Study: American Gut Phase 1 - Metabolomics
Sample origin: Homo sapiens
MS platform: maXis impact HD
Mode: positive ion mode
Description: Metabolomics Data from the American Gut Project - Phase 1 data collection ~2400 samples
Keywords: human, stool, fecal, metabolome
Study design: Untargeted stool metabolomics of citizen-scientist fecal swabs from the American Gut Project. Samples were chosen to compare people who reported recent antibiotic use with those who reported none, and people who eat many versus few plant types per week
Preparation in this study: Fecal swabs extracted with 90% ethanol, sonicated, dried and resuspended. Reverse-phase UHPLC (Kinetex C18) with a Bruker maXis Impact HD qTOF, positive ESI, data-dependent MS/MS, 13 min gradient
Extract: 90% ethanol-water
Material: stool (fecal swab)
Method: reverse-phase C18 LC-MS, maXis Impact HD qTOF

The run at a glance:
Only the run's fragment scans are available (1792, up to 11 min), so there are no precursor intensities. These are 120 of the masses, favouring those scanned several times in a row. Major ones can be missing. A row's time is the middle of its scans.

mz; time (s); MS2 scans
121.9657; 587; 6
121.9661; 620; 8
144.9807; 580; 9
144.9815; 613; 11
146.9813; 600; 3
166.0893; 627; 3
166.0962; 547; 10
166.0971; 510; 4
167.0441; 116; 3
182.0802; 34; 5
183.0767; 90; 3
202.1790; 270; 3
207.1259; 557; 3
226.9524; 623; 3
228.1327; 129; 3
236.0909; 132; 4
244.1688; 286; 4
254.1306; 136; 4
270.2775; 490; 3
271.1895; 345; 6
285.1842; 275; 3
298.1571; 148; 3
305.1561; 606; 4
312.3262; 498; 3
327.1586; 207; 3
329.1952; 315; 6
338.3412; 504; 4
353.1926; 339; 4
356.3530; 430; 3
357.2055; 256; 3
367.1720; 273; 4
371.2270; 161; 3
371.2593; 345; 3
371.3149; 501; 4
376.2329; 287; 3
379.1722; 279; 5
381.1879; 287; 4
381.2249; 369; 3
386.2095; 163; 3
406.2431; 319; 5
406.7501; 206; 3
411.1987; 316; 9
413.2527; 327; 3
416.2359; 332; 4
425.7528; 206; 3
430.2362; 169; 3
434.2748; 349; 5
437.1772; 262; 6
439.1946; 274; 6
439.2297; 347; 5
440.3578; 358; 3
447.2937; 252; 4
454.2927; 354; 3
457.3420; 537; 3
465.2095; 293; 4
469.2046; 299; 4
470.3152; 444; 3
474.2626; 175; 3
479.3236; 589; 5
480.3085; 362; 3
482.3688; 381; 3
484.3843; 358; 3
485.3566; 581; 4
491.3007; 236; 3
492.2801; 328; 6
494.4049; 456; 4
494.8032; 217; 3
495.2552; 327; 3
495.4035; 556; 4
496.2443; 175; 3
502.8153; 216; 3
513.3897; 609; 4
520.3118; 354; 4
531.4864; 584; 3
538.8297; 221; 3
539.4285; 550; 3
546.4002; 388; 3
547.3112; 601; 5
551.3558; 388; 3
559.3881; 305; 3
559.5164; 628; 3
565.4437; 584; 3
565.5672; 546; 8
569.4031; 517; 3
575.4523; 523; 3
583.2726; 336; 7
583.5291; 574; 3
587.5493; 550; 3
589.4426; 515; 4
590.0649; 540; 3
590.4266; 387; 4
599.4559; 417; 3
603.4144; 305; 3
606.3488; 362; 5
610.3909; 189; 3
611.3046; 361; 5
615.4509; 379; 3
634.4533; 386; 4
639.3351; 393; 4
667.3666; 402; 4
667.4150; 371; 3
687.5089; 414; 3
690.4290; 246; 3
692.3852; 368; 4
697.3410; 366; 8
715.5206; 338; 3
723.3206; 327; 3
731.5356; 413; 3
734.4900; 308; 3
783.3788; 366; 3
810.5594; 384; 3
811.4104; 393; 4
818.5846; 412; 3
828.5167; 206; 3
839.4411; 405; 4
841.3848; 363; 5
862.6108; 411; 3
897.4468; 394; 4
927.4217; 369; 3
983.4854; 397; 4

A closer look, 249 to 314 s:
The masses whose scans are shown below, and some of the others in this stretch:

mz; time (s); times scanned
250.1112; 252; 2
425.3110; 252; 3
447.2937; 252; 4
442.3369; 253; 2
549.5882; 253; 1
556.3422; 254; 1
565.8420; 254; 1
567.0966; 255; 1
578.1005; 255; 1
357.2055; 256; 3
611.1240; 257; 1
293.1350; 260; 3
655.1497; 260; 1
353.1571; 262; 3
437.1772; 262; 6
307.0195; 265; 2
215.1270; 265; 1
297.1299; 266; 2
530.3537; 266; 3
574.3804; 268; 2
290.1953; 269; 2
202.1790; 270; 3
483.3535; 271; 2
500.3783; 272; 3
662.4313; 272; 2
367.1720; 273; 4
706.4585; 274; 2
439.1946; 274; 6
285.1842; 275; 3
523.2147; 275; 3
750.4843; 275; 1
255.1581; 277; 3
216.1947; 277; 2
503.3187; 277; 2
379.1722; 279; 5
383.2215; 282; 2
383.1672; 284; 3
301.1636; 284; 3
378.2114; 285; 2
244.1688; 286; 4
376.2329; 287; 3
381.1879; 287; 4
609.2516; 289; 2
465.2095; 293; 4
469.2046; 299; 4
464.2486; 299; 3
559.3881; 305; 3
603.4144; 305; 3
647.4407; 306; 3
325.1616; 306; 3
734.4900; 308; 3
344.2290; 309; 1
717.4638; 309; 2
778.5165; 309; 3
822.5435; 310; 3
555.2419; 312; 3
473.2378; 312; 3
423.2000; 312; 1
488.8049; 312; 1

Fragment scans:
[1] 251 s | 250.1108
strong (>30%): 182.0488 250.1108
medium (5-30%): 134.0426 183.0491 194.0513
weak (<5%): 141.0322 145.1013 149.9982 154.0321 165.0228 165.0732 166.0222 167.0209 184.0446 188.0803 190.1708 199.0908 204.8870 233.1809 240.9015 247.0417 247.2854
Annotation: Ion formula probably C11H16N5S+. A better scan would help confirm this.
Structure candidates for C11H15N5S [M+H]+, most likely first:
0.26 N-(3-methylbut-2-enyl)-2-methylsulfanyl-7H-purin-6-amine, CSc1nc(NCC=C(C)C)c2[nH]cnc2n1
0.74 not listed
Peaks:
182.0488 C6H8N5S+
250.1108 C11H16N5S+ (precursor)

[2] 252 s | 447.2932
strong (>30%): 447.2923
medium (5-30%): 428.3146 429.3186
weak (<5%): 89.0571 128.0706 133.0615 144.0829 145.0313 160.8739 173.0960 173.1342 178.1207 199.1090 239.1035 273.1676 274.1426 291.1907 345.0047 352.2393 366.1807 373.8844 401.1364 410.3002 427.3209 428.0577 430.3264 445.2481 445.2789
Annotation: Ion formula probably C21H44NaO8+. Another ion of the same compound would help confirm this.

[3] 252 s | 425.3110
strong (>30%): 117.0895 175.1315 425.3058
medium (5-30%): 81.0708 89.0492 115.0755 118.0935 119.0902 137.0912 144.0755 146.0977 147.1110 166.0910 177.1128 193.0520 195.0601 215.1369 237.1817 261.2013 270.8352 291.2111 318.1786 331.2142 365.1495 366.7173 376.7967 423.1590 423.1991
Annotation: Likely PPG (7), CC(O)COC(C)COC(C)COC(C)COC(C)COC(C)COC(C)CO (C21H44O8, [M+H]+).
Structure candidates for C21H44O8 [M+H]+, most likely first:
0.83 PPG (7), CC(O)COC(C)COC(C)COC(C)COC(C)COC(C)COC(C)CO
0.17 not listed
Peaks:
115.0755 C6H11O2+
117.0895 C6H13O2+
175.1315 C9H19O3+
425.3058 C21H45O8+ (precursor)

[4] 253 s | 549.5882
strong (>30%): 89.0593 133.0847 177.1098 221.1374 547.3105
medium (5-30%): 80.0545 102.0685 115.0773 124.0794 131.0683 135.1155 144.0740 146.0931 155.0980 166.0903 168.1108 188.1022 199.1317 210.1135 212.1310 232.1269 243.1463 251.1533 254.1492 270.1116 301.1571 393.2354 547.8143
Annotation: Small ions: 135.1155 C10H15+, 89.0593 C4H9O2+. Possible markers: 89.0593 (polyethylene glycol unit). Formula: undetermined. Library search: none.

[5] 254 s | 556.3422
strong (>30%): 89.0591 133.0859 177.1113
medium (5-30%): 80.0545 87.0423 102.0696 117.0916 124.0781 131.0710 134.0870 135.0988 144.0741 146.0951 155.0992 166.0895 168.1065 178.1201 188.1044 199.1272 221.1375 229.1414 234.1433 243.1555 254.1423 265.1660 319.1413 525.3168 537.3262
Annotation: Small ions: 146.0951 C10H12N+, 133.0859 C6H13O3+, 89.0591 C4H9O2+. Possible markers: 133.0859 (polyethylene glycol unit), 89.0591 (polyethylene glycol unit). Formula: undetermined. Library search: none.

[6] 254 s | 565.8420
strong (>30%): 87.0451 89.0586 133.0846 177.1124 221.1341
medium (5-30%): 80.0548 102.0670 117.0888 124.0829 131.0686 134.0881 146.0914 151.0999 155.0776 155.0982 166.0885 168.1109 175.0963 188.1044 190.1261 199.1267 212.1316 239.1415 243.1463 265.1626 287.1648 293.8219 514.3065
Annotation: Small ions: 146.0914 C5H12N3O2+, 89.0586 C4H9O2+. Possible markers: 89.0586 (polyethylene glycol unit). Formula: undetermined. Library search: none.

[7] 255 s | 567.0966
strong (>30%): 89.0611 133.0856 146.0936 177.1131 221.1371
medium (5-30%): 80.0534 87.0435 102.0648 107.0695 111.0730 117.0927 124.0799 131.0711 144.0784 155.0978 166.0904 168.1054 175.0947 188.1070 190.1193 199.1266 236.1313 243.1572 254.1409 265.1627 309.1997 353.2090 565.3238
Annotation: Small ions: 133.0856 C6H13O3+, 107.0695 C4H11O3+, 102.0648 C3H8N3O+, 87.0435 C4H7O2+. Possible markers: 133.0856 (polyethylene glycol unit). Formula: undetermined. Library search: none.

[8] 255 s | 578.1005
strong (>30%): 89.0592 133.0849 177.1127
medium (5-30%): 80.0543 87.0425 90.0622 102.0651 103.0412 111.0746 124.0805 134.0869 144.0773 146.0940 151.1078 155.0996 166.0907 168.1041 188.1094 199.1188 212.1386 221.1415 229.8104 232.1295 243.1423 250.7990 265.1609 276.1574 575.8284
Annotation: Small ions: 102.0651 C3H8N3O+, 89.0592 C4H9O2+. Possible markers: 89.0592 (polyethylene glycol unit). Formula: undetermined. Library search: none.

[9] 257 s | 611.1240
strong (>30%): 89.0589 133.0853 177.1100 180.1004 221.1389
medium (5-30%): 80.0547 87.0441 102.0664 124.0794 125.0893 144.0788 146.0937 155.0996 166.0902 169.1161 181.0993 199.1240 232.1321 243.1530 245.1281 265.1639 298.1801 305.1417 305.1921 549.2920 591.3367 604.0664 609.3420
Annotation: Small ions: 89.0589 C4H9O2+, 87.0441 C4H7O2+. Possible markers: 89.0589 (polyethylene glycol unit). Formula: undetermined. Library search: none.

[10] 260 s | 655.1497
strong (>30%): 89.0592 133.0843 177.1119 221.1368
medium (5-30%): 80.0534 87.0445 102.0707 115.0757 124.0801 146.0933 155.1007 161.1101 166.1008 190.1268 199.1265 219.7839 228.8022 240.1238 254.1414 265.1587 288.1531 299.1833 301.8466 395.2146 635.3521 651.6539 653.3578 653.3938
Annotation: Small ions: 115.0757 C6H11O2+, 89.0592 C4H9O2+, 87.0445 C4H7O2+. Possible markers: 89.0592 (polyethylene glycol unit). Formula: undetermined. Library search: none.

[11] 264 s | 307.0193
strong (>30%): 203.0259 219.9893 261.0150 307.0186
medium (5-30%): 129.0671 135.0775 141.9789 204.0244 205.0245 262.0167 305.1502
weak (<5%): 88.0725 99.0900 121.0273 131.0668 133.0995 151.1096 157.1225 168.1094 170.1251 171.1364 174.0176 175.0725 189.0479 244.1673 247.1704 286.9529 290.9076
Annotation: Likely formula C13H10N2O3S2 ([M+H]+, ion C13H11N2O3S2+). Likely class: Carboxylic acids and derivatives. A better scan would help confirm this.
Structure candidates for C13H10N2O3S2 [M+H]+, most likely first:
0.48 O=C(O)C1CSC(c2csc(-c3ccccc3O)n2)=N1
0.05 C=COc1ccc2nc(C3=NC(C(=O)O)CS3)sc2c1
0.03 O=C(O)C1CSC(C=Cc2nc3ccc(O)cc3s2)=N1
0.44 not listed
Peaks:
121.0273 C7H5O2+
189.0479 C10H9N2S+
203.0259 C10H7N2OS+
261.0150 C12H9N2OS2+
307.0186 C13H11N2O3S2+ (precursor)

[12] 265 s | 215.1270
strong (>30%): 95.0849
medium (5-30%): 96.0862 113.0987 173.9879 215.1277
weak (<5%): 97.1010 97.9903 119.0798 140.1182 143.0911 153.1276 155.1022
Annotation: The ion is C11H19O4+. A better scan would help confirm this.
Peaks:
95.0849 C7H11+
153.1276 C10H17O+
215.1277 C11H19O4+ (precursor)

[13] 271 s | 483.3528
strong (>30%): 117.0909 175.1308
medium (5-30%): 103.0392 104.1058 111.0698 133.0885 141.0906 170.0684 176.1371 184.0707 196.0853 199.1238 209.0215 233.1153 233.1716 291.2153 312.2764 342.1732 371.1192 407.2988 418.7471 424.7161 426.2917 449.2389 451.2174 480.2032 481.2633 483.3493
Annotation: Likely PPG (8), CC(O)COC(C)COC(C)COC(C)COC(C)COC(C)COC(C)COC(C)CO (C24H50O9, [M+H]+).

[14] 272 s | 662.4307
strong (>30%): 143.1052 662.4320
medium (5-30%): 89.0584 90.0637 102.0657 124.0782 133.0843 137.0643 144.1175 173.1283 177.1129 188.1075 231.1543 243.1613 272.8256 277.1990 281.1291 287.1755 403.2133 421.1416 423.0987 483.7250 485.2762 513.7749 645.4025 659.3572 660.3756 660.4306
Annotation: The ion is C30H64NO14+. A better scan would help confirm this.
Peaks:
89.0584 C4H9O2+
133.0843 C6H13O3+
143.1052 C8H15O2+
277.1990 C14H29O5+
403.2133 C16H35O11+
645.4025 C30H61O14+
662.4320 C30H64NO14+ (precursor)

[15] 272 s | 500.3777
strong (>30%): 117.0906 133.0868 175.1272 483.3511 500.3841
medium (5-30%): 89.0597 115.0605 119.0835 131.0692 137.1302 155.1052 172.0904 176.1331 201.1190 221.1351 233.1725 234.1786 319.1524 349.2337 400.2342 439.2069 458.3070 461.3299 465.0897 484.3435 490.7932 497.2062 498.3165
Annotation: Comes out with scan 13, and together they fit one molecule, C24H50O9, as [M+H]+ there and [M+NH4]+ here. The ion is then C24H54NO9+.

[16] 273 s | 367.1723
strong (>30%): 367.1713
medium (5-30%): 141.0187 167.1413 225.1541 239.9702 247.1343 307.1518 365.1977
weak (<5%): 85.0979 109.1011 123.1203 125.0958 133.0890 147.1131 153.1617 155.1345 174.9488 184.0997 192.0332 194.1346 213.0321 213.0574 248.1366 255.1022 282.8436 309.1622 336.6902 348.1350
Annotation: Ion formula probably C17H28NaO7+.

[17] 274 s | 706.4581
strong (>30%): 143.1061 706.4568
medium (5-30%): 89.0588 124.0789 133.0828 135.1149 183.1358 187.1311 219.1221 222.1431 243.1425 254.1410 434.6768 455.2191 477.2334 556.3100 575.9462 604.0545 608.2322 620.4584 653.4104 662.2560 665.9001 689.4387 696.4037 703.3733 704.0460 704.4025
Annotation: Ion formula probably C32H68NO15+. A better scan would help confirm this.
Peaks:
89.0588 C4H9O2+
143.1061 C8H15O2+
187.1311 C10H19O3+
219.1221 C10H19O5+
653.4104 C32H61O13+
706.4568 C32H68NO15+ (precursor)

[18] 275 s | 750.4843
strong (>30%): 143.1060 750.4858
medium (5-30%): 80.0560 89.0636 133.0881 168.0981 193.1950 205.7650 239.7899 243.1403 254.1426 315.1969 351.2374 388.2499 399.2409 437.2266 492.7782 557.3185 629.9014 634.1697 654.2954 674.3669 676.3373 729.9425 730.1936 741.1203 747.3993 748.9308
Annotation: Ion formula probably C34H72NO16+. A better scan would help confirm this.
Peaks:
143.1060 C8H15O2+
193.1950 C14H25+
315.1969 C23H25N+•
351.2374 C17H35O7+
750.4858 C34H72NO16+ (precursor)

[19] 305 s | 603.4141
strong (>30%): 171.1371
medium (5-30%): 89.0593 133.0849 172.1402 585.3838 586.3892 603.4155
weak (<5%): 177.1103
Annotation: Small ions: 89.0593 C4H9O2+. Candidate ion formulas, none certain: C38H55N2O4+ 0.39. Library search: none.

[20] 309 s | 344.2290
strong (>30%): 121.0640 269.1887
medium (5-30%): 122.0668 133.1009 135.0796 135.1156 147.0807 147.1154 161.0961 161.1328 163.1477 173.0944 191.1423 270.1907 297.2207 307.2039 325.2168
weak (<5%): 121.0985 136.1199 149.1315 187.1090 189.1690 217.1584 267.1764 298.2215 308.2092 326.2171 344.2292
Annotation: Small ions: 163.1477 C12H19+, 147.1154 C11H15+, 135.1156 C10H15+, 133.1009 C10H13+. Formula: undetermined. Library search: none.

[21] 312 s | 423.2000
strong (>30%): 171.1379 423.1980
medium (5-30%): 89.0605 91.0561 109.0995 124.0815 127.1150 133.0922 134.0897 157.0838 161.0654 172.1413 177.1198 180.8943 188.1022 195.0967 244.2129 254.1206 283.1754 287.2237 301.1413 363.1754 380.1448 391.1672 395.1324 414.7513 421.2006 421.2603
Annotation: Precursor loses C2H4O2 to 363.1754. Small ions: 171.1379 C10H19O2+. Formula: undetermined. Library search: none.

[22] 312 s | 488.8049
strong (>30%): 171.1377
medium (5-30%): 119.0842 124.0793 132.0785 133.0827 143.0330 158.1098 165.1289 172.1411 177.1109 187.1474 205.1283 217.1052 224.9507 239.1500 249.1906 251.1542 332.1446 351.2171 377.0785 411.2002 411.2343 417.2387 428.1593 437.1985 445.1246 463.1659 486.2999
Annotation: Small ions: 171.1377 C10H19O2+, 119.0842 C9H11+. Formula: undetermined. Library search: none.

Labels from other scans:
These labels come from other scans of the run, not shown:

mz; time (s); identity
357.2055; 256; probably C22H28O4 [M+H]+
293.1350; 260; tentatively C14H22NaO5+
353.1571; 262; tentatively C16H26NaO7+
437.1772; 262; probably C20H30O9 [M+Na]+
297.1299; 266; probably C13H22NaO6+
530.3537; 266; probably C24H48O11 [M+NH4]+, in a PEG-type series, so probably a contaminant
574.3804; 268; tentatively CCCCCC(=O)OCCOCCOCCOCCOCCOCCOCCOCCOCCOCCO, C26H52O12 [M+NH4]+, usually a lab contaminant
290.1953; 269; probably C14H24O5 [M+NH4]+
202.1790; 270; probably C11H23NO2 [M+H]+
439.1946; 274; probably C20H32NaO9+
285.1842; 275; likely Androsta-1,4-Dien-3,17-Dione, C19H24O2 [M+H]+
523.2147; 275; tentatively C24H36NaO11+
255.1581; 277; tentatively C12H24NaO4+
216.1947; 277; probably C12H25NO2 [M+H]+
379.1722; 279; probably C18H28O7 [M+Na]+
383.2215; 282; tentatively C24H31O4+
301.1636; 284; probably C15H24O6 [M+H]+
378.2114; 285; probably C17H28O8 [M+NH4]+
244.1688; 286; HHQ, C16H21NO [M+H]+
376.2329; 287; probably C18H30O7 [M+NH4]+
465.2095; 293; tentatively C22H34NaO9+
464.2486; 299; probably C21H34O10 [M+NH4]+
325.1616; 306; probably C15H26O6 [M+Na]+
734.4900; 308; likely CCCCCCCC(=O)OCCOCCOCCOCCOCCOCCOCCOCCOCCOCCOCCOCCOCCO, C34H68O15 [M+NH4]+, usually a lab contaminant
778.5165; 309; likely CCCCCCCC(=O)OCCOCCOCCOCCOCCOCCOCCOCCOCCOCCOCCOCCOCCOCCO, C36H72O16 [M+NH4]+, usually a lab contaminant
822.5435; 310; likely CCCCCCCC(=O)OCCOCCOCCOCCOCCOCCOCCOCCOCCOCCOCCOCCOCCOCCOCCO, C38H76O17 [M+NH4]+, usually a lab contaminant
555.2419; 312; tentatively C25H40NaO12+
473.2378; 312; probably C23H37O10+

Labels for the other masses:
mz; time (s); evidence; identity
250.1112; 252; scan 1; tentatively C11H16N5S+
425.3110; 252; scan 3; likely PPG (7), C21H44O8 [M+H]+, usually a lab contaminant
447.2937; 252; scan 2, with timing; probably [M+Na]+ of the molecule that gives 425.3110 (likely PPG (7)), usually a lab contaminant
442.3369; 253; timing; probably [M+NH4]+ of the molecule that gives 425.3110 (likely PPG (7)), usually a lab contaminant
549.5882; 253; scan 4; unknown
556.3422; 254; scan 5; unknown
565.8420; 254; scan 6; unknown
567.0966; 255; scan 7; unknown
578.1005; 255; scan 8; unknown
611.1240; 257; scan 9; unknown
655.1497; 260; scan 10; unknown
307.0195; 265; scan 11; probably C13H10N2O3S2 [M+H]+
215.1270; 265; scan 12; probably C11H19O4+
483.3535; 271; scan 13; likely PPG (8), C24H50O9 [M+H]+, usually a lab contaminant
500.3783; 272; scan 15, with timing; probably [M+NH4]+ of the molecule that gives 483.3535 (likely PPG (8)), usually a lab contaminant
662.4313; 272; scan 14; probably C30H64NO14+
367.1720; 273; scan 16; tentatively C17H28NaO7+
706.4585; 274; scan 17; tentatively C32H68NO15+
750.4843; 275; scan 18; tentatively C34H72NO16+
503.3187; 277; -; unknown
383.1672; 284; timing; probably [M+Na]+ of the molecule that gives 378.2114 (C17H28O8)
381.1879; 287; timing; probably [M+Na]+ of the molecule that gives 376.2329 (C18H30O7)
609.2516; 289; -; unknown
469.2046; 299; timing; probably [M+Na]+ of the molecule that gives 464.2486 (C21H34O10)
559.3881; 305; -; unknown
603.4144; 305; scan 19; unknown
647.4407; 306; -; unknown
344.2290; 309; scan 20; unknown
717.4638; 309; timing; probably [M+H]+ of the molecule that gives 734.4900 (C34H68O15), usually a lab contaminant
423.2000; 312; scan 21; unknown
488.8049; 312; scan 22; unknown

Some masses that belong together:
- At 252 s, 3 masses probably come from one molecule, likely PPG (7) (C21H44O8), usually a lab contaminant: 425.3110 [M+H]+, 447.2937 [M+Na]+ and 442.3369 [M+NH4]+.
- At 271 s, 2 masses probably come from one molecule, likely PPG (8) (C24H50O9), usually a lab contaminant: 483.3535 [M+H]+ and 500.3783 [M+NH4]+.
- At 285 s, 2 masses probably come from one molecule, C17H28O8: 378.2114 [M+NH4]+ and 383.1672 [M+Na]+.
- At 287 s, 2 masses probably come from one molecule, C18H30O7: 376.2329 [M+NH4]+ and 381.1879 [M+Na]+.
- At 299 s, 2 masses probably come from one molecule, C21H34O10: 464.2486 [M+NH4]+ and 469.2046 [M+Na]+.
- At 308 s, 2 masses probably come from one molecule, likely CCCCCCCC(=O)OCCOCCOCCOCCOCCOCCOCCOCCOCCOCCOCCOCCOCCO (C34H68O15), usually a lab contaminant: 734.4900 [M+NH4]+ and 717.4638 [M+H]+.